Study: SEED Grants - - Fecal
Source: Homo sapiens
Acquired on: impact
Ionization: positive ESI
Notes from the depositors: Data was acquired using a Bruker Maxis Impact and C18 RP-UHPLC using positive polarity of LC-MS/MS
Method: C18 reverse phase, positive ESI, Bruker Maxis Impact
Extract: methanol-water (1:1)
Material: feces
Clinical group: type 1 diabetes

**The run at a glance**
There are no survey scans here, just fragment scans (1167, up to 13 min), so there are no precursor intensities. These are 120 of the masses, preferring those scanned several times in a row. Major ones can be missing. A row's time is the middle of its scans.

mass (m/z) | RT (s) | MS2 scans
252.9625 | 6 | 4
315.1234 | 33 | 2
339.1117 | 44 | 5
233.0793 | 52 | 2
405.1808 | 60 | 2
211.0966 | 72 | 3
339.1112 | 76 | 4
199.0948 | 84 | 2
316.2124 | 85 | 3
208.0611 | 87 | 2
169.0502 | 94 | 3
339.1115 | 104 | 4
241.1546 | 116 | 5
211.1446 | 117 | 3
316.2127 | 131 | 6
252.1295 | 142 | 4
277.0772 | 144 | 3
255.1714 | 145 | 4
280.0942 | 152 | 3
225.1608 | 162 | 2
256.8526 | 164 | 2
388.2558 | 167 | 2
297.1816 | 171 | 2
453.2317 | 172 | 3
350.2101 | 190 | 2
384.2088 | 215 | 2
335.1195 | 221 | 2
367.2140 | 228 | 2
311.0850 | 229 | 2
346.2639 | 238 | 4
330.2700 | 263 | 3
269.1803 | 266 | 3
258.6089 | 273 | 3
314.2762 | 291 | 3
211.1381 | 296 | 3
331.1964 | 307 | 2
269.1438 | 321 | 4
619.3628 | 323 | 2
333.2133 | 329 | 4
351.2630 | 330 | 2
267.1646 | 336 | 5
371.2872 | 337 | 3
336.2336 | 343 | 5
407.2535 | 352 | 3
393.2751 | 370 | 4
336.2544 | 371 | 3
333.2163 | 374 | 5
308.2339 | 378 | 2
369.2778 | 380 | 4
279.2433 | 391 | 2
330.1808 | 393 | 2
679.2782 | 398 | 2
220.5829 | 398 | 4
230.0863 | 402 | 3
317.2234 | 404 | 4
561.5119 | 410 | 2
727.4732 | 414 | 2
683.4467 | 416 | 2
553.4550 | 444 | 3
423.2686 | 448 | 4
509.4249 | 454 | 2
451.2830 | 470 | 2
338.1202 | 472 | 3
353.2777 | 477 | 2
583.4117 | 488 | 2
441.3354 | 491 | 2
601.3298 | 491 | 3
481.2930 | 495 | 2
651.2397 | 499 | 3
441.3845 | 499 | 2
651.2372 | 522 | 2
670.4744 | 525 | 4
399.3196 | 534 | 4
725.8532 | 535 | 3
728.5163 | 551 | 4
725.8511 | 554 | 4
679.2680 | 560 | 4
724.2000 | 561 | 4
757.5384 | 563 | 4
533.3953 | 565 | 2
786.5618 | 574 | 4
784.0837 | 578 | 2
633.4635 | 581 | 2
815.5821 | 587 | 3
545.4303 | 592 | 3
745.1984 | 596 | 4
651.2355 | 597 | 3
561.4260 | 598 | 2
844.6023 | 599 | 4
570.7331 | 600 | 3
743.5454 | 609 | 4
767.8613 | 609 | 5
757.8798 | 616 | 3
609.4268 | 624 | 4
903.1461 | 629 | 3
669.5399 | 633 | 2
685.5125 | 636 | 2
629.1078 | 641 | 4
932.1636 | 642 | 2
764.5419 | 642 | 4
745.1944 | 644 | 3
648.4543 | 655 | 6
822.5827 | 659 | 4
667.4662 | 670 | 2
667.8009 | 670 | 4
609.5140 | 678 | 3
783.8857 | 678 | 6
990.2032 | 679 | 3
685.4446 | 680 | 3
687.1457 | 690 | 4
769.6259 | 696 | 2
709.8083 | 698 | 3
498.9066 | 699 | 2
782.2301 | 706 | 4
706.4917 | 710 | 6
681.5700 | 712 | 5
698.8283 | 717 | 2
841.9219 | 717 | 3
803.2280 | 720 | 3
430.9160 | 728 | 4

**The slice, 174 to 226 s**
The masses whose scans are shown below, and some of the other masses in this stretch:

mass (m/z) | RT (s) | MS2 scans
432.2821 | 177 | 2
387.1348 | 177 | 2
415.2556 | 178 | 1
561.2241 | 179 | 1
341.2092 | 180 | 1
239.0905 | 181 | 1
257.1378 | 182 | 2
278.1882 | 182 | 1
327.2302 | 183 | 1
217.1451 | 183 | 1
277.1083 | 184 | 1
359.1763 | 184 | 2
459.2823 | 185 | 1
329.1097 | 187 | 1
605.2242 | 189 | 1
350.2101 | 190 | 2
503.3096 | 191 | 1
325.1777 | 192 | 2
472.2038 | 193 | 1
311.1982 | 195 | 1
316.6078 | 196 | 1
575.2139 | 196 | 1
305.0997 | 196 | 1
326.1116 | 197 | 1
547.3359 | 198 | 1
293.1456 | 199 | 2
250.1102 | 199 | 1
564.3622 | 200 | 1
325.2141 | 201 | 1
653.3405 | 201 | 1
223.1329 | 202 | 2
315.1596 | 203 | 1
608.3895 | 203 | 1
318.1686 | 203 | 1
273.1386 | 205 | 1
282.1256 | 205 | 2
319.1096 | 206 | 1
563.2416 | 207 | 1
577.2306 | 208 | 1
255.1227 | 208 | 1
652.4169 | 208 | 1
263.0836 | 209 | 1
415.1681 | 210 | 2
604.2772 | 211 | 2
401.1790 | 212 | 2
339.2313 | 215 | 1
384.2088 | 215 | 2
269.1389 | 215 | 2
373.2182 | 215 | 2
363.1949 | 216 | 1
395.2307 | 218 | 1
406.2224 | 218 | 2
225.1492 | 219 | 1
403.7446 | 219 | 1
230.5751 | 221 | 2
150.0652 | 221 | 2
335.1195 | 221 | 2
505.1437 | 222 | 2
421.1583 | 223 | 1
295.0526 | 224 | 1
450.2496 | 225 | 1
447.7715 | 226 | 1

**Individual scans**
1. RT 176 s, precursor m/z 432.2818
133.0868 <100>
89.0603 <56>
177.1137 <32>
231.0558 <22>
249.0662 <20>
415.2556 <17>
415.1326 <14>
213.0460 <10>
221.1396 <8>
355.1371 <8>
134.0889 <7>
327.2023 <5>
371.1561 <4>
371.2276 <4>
[M+NH4]+ of C18H38O10, probably Nonaethylene glycol, OCCOCCOCCOCCOCCOCCOCCOCCOCCO.
Chance of each structure for C18H38O10 [M+NH4]+:
  Nonaethylene glycol, OCCOCCOCCOCCOCCOCCOCCOCCOCCO: 0.85
  not listed: 0.15
Peak assignments:
  415.2556 C18H39O10+ loss of NH3
  371.2276 C16H35O9+ loss of C2H7NO
  327.2023 C14H31O8+ loss of C4H11NO2
  221.1396 C10H21O5+
  177.1137 C8H17O4+
  133.0868 C6H13O3+
  89.0603 C4H9O2+

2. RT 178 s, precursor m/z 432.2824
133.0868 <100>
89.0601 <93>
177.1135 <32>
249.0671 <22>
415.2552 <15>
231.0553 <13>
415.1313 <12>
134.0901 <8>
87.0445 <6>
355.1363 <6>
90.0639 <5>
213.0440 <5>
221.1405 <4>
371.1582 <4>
[M+NH4]+ of C18H38O10, probably Nonaethylene glycol, OCCOCCOCCOCCOCCOCCOCCOCCOCCO.
Chance of each structure for C18H38O10 [M+NH4]+:
  Nonaethylene glycol, OCCOCCOCCOCCOCCOCCOCCOCCOCCO: 0.84
  not listed: 0.16
Peak assignments:
  415.2552 C18H39O10+ loss of NH3
  221.1405 C10H21O5+
  177.1135 C8H17O4+
  133.0868 C6H13O3+
  89.0601 C4H9O2+
  87.0445 C4H7O2+

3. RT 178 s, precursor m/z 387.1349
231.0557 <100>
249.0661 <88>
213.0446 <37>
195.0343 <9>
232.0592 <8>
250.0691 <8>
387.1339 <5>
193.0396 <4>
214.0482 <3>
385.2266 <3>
Candidate ion formulas, none certain: C20H20FN2O5+, score 0.09.

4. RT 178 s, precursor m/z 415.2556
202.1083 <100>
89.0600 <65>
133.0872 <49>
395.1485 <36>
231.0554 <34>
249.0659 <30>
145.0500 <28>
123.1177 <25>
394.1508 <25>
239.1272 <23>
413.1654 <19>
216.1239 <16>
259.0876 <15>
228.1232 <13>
Comes out with scan 1, and the two masses fit one molecule, C18H38O10, as [M+NH4]+ there and [M+H]+ here. The ion is then C18H39O10+.

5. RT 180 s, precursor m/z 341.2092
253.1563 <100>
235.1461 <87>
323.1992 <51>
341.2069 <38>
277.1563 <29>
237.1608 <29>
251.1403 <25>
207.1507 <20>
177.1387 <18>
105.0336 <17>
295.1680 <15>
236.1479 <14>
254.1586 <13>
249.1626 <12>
Best ion formula, uncertain: C17H29N2O5+.
Peak assignments:
  341.2069 precursor
  323.1992 C17H27N2O4+ loss of H2O
  295.1680 C15H23N2O4+ loss of C2H6O
  277.1563 C15H21N2O3+
  253.1563 C13H21N2O3+ loss of C4H8O2
  251.1403 C13H19N2O3+ loss of C4H10O2
  249.1626 C14H21N2O2+ loss of C3H8O3
  237.1608 C13H21N2O2+ loss of C4H8O3
  235.1461 C13H19N2O2+ loss of C4H10O3
  207.1507 C12H19N2O+ loss of C5H10O4
  177.1387 C11H17N2+ loss of C6H12O5
  105.0336 C7H5O+

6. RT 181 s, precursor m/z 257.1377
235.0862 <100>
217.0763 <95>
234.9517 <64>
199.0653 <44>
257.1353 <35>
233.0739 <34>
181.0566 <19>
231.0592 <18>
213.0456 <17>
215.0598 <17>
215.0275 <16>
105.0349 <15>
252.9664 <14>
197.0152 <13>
No confident match or formula.

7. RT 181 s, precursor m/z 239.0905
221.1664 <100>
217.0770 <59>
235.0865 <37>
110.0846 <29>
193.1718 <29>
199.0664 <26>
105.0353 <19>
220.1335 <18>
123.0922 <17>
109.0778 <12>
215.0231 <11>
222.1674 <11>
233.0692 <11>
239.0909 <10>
Small ions: 109.0778 C6H9N2+.

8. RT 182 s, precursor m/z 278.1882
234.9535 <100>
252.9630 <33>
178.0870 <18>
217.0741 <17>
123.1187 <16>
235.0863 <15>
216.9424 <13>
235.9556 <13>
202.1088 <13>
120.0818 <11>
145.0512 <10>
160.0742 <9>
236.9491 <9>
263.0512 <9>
Best ion formula, uncertain: C15H24N3O2+. This scan alone may not settle the call. Much of the strong signal is not assigned to this ion.

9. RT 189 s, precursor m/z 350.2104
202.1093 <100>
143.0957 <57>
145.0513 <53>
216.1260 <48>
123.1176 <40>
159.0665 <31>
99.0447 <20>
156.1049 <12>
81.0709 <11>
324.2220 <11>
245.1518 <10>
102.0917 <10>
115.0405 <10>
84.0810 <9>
Best ion formula, uncertain: C18H28N3O4+. This spectrum alone may not be enough to confirm it.
Peak assignments:
  202.1093 C9H16NO4+ loss of C9H12N2
  159.0665 C7H11O4+ loss of C11H17N3
  145.0513 C6H9O4+
  123.1176 C9H15+
  115.0405 C5H7O3+
  102.0917 C5H12NO+
  99.0447 C5H7O2+
  84.0810 C5H10N+
  81.0709 C6H9+

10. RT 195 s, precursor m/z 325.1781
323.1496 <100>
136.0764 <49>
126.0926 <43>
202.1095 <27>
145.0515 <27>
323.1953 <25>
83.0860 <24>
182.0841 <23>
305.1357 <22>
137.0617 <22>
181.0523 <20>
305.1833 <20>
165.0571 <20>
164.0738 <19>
Best ion formula, uncertain: C16H25N2O5+. This spectrum alone may not be enough to confirm it.
Peak assignments:
  202.1095 C9H16NO4+ loss of C7H9NO
  145.0515 C6H9O4+ loss of C10H16N2O
  137.0617 C8H9O2+ loss of C8H16N2O3
  136.0764 C8H10NO+ loss of C8H15NO4
  126.0926 C7H12NO+ loss of C9H13NO4
  83.0860 C6H11+

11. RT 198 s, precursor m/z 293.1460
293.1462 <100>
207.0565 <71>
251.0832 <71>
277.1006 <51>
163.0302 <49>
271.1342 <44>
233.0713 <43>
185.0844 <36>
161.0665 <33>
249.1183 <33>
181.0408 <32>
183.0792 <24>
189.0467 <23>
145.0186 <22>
Probably not a sample metabolite as such: calcium adduct ion, CaC15H25O3+.

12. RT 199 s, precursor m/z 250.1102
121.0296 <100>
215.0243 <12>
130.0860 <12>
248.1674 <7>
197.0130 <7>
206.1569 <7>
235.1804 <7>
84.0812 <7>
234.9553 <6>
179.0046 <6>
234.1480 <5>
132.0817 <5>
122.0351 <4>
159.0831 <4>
Candidate ion formulas, none certain: C10H20NO4S+, score 0.30; C13H16NO4+, score 0.13. Small ions: 84.0812 C5H10N+.

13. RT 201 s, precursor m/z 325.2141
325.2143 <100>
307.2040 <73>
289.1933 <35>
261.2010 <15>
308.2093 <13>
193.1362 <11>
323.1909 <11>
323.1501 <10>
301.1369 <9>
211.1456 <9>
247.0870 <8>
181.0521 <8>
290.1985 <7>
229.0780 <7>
C17H29N2O4+; most likely C17H28N2O4 as [M+H]+. No structure assigned.
Peak assignments:
  325.2143 precursor
  307.2040 C17H27N2O3+ loss of H2O
  289.1933 C17H25N2O2+ loss of 2 H2O
  211.1456 C11H19N2O2+ loss of C6H10O2
  193.1362 C11H17N2O+ loss of C6H12O3
  181.0521 C9H9O4+ loss of C8H20N2

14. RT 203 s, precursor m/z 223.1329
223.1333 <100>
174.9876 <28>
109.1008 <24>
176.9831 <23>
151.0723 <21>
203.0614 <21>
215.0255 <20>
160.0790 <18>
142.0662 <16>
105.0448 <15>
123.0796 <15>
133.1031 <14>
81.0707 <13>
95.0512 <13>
Best ion formula, uncertain: C13H19O3+. This scan alone may not settle the call. Much of the strong signal is not assigned to this ion.

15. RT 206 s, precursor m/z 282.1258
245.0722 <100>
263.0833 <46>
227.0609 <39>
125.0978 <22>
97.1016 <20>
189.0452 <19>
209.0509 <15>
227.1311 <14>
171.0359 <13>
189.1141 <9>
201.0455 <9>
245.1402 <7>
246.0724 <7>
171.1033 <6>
Candidate ion formulas, none certain: C15H21ClNO2+, score 0.10. Small ions: 97.1016 C7H13+.

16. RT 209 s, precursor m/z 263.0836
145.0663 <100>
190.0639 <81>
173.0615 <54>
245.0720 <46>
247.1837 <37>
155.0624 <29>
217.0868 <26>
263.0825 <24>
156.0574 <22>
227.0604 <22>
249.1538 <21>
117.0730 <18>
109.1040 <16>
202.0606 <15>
Formula only (level 4): ion C14H16O3P+; adduct uncertain.

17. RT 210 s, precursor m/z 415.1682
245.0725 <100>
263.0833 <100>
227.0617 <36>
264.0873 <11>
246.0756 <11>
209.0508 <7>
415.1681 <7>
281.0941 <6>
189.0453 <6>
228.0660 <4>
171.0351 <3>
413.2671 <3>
Candidate ion formulas, none certain: C22H27N2O4S+, score 0.28.

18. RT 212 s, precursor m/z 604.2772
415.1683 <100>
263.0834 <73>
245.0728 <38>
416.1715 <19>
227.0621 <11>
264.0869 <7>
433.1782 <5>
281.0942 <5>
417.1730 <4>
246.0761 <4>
Candidate ion formulas, none certain: C31H42NO11+, score 0.17.

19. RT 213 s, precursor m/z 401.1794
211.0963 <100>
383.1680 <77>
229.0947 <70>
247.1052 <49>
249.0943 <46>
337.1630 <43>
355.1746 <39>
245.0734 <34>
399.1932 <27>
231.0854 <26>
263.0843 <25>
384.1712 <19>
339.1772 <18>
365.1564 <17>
Precursor loses H2O to 383.1680, 2 H2O to 365.1564, CH2O2 to 355.1746, CH2O2 + H2O to 337.1630.

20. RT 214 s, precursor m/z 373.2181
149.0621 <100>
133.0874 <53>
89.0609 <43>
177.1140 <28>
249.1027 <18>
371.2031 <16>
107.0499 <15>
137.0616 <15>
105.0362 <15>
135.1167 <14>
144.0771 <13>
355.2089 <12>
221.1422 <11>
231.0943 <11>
C19H33O7+; most likely C19H32O7 as [M+H]+. No structure assigned. This scan alone may not settle the call.
Peak assignments:
  355.2089 C19H31O6+ loss of H2O
  177.1140 C8H17O4+ loss of C11H16O3
  137.0616 C8H9O2+
  135.1167 C10H15+
  133.0874 C6H13O3+
  107.0499 C7H7O+
  89.0609 C4H9O2+

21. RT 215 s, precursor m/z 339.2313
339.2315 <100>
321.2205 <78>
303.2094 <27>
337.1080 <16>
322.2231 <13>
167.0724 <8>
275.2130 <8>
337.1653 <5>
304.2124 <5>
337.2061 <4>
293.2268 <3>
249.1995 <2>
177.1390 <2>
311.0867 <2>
C18H31N2O4+; most likely C18H30N2O4 as [M+H]+. No structure assigned.
Peak assignments:
  339.2315 precursor
  321.2205 C18H29N2O3+ loss of H2O
  303.2094 C18H27N2O2+ loss of 2 H2O
  275.2130 C17H27N2O+ loss of CH2O2 + H2O
  167.0724 C9H11O3+ loss of C9H20N2O

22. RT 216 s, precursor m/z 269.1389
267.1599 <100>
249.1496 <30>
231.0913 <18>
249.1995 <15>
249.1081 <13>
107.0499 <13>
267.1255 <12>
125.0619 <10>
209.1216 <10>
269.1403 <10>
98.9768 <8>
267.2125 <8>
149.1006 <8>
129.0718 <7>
Best ion formula, uncertain: C14H21O5+. This scan alone may not settle the call. Much of the strong signal is not assigned to this ion.

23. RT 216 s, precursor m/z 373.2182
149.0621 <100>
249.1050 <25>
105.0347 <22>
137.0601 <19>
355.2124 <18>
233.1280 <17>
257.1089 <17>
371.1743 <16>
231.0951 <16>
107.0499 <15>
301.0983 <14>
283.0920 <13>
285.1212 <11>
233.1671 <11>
Best ion formula, uncertain: C19H33O7+. This scan alone may not settle the call. Much of the strong signal is not assigned to this ion.

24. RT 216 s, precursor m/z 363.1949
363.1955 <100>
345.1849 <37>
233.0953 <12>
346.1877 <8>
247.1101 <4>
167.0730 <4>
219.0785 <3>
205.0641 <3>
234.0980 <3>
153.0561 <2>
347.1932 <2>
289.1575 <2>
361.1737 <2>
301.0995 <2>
Best ion formula, uncertain: C19H27N2O5+.
Peak assignments:
  363.1955 precursor
  345.1849 C19H25N2O4+ loss of H2O
  289.1575 C16H21N2O3+ loss of C3H6O2
  153.0561 C8H9O3+

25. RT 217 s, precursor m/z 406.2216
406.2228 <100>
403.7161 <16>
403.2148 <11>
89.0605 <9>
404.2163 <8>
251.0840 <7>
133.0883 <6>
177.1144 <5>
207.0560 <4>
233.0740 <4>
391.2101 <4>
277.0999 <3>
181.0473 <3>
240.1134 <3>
Small ions: 89.0605 C4H9O2+. Commonly read as 89.0605 (polyethylene glycol unit), though other structures fit.

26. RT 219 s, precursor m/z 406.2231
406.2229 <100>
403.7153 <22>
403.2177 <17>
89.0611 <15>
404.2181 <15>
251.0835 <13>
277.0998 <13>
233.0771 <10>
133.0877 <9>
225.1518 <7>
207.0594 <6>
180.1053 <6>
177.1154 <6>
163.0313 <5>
Small ions: 89.0611 C4H9O2+. Commonly read as 89.0611 (polyethylene glycol unit), though other structures fit.

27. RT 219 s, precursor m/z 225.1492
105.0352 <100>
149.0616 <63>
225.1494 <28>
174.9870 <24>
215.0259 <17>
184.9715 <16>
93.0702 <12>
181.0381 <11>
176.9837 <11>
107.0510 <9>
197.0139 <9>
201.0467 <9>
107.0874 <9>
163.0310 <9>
Ion formula C13H21O3+; adduct and structure open. This scan alone may not settle the call. Much of the strong signal is not assigned to this ion.

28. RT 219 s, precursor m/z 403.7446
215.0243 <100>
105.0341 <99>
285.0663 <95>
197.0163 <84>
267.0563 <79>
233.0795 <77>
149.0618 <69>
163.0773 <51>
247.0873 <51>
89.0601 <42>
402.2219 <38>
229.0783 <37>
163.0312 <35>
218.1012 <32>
Small ions: 89.0601 C4H9O2+. Commonly read as 89.0601 (polyethylene glycol unit), though other structures fit.

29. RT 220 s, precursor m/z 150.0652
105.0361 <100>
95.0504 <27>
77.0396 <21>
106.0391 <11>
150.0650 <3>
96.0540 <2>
Best ion formula, uncertain: C7H8N3O+. This scan alone may not settle the call. Much of the strong signal is not assigned to this ion.

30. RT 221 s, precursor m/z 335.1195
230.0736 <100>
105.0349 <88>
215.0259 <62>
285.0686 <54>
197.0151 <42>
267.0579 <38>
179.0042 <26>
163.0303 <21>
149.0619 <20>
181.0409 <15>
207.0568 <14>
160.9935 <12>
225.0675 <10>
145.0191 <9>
Candidate ion formulas, none certain: C15H19N4O3S+, score 0.11. Precursor loses C5H8 to 267.0579.

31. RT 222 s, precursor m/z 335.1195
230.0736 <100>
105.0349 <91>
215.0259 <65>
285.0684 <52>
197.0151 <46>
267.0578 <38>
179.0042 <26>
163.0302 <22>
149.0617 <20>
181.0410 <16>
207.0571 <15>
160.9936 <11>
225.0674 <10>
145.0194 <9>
Candidate ion formulas, none certain: C15H19N4O3S+, score 0.08. Precursor loses C5H8 to 267.0578.

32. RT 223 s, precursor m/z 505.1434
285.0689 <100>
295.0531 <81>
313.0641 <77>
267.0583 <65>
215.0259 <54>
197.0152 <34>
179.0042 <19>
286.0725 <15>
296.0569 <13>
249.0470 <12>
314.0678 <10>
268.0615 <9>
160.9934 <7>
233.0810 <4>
Probably not a sample metabolite as such: iron adduct ion, FeC17H34N2O10Na+.

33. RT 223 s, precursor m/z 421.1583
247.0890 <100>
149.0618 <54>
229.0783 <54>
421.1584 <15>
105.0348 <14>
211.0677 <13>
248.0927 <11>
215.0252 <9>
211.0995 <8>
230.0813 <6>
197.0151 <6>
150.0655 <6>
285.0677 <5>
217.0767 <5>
Candidate ion formulas, none certain: C15H25N4O10+, score 0.13.

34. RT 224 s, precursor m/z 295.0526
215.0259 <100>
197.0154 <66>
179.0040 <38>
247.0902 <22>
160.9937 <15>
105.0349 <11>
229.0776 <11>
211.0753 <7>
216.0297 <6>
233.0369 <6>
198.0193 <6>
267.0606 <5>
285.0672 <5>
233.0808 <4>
Likely metal adduct ion.

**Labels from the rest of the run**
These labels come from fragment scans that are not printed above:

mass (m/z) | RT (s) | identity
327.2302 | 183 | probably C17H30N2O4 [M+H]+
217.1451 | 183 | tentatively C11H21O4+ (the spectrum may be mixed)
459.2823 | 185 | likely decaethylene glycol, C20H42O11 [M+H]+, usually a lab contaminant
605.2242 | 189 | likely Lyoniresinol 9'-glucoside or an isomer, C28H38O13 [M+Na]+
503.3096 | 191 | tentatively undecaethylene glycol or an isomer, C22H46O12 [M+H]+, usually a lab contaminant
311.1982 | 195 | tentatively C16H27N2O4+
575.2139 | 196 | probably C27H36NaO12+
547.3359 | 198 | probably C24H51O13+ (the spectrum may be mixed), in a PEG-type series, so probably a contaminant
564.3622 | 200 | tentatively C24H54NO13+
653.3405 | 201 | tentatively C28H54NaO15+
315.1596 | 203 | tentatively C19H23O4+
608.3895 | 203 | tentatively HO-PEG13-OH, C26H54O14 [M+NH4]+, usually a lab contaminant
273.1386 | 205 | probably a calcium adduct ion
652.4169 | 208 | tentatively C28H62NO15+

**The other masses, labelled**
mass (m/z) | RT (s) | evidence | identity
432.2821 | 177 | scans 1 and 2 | likely Nonaethylene glycol, C18H38O10 [M+NH4]+, usually a lab contaminant
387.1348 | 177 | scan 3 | no label
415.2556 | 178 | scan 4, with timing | probably [M+H]+ of the molecule that gives 432.2821 (likely Nonaethylene glycol), usually a lab contaminant
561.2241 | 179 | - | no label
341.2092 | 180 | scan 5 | tentatively C17H29N2O5+
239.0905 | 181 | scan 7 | no label
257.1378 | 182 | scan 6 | no label
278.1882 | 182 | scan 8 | tentatively C15H24N3O2+ (the spectrum may be mixed)
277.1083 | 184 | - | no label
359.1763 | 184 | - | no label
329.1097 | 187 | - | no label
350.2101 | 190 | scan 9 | tentatively C18H28N3O4+
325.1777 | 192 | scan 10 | tentatively C16H25N2O5+
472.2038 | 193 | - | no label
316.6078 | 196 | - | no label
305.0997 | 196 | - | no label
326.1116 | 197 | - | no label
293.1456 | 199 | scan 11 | probably a calcium adduct ion
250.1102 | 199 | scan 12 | no label
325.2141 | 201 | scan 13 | probably C17H28N2O4 [M+H]+
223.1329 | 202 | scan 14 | tentatively C13H19O3+ (the spectrum may be mixed)
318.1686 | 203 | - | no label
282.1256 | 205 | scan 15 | no label
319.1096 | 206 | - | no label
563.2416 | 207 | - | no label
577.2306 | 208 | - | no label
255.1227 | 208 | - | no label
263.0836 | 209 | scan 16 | C14H16O3P+
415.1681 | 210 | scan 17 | no label
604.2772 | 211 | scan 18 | no label
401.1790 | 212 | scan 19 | no label
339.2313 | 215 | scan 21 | probably C18H30N2O4 [M+H]+
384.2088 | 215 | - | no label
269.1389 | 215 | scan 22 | tentatively C14H21O5+ (the spectrum may be mixed)
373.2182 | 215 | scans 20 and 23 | probably C19H32O7 [M+H]+
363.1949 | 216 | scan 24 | tentatively C19H27N2O5+
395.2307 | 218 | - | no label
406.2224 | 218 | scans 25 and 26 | no label
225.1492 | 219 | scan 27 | probably C13H21O3+ (the spectrum may be mixed)
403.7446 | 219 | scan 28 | no label
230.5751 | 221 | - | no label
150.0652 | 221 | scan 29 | tentatively C7H8N3O+ (the spectrum may be mixed)
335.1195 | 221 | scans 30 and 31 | no label
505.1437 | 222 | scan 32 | probably an iron adduct ion
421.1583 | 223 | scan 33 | no label
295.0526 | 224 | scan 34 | probably a metal adduct ion
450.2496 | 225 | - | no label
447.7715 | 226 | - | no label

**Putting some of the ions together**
- At 177 s, 2 masses probably come from one molecule, likely Nonaethylene glycol (C18H38O10), usually a lab contaminant: 432.2821 [M+NH4]+ and 415.2556 [M+H]+.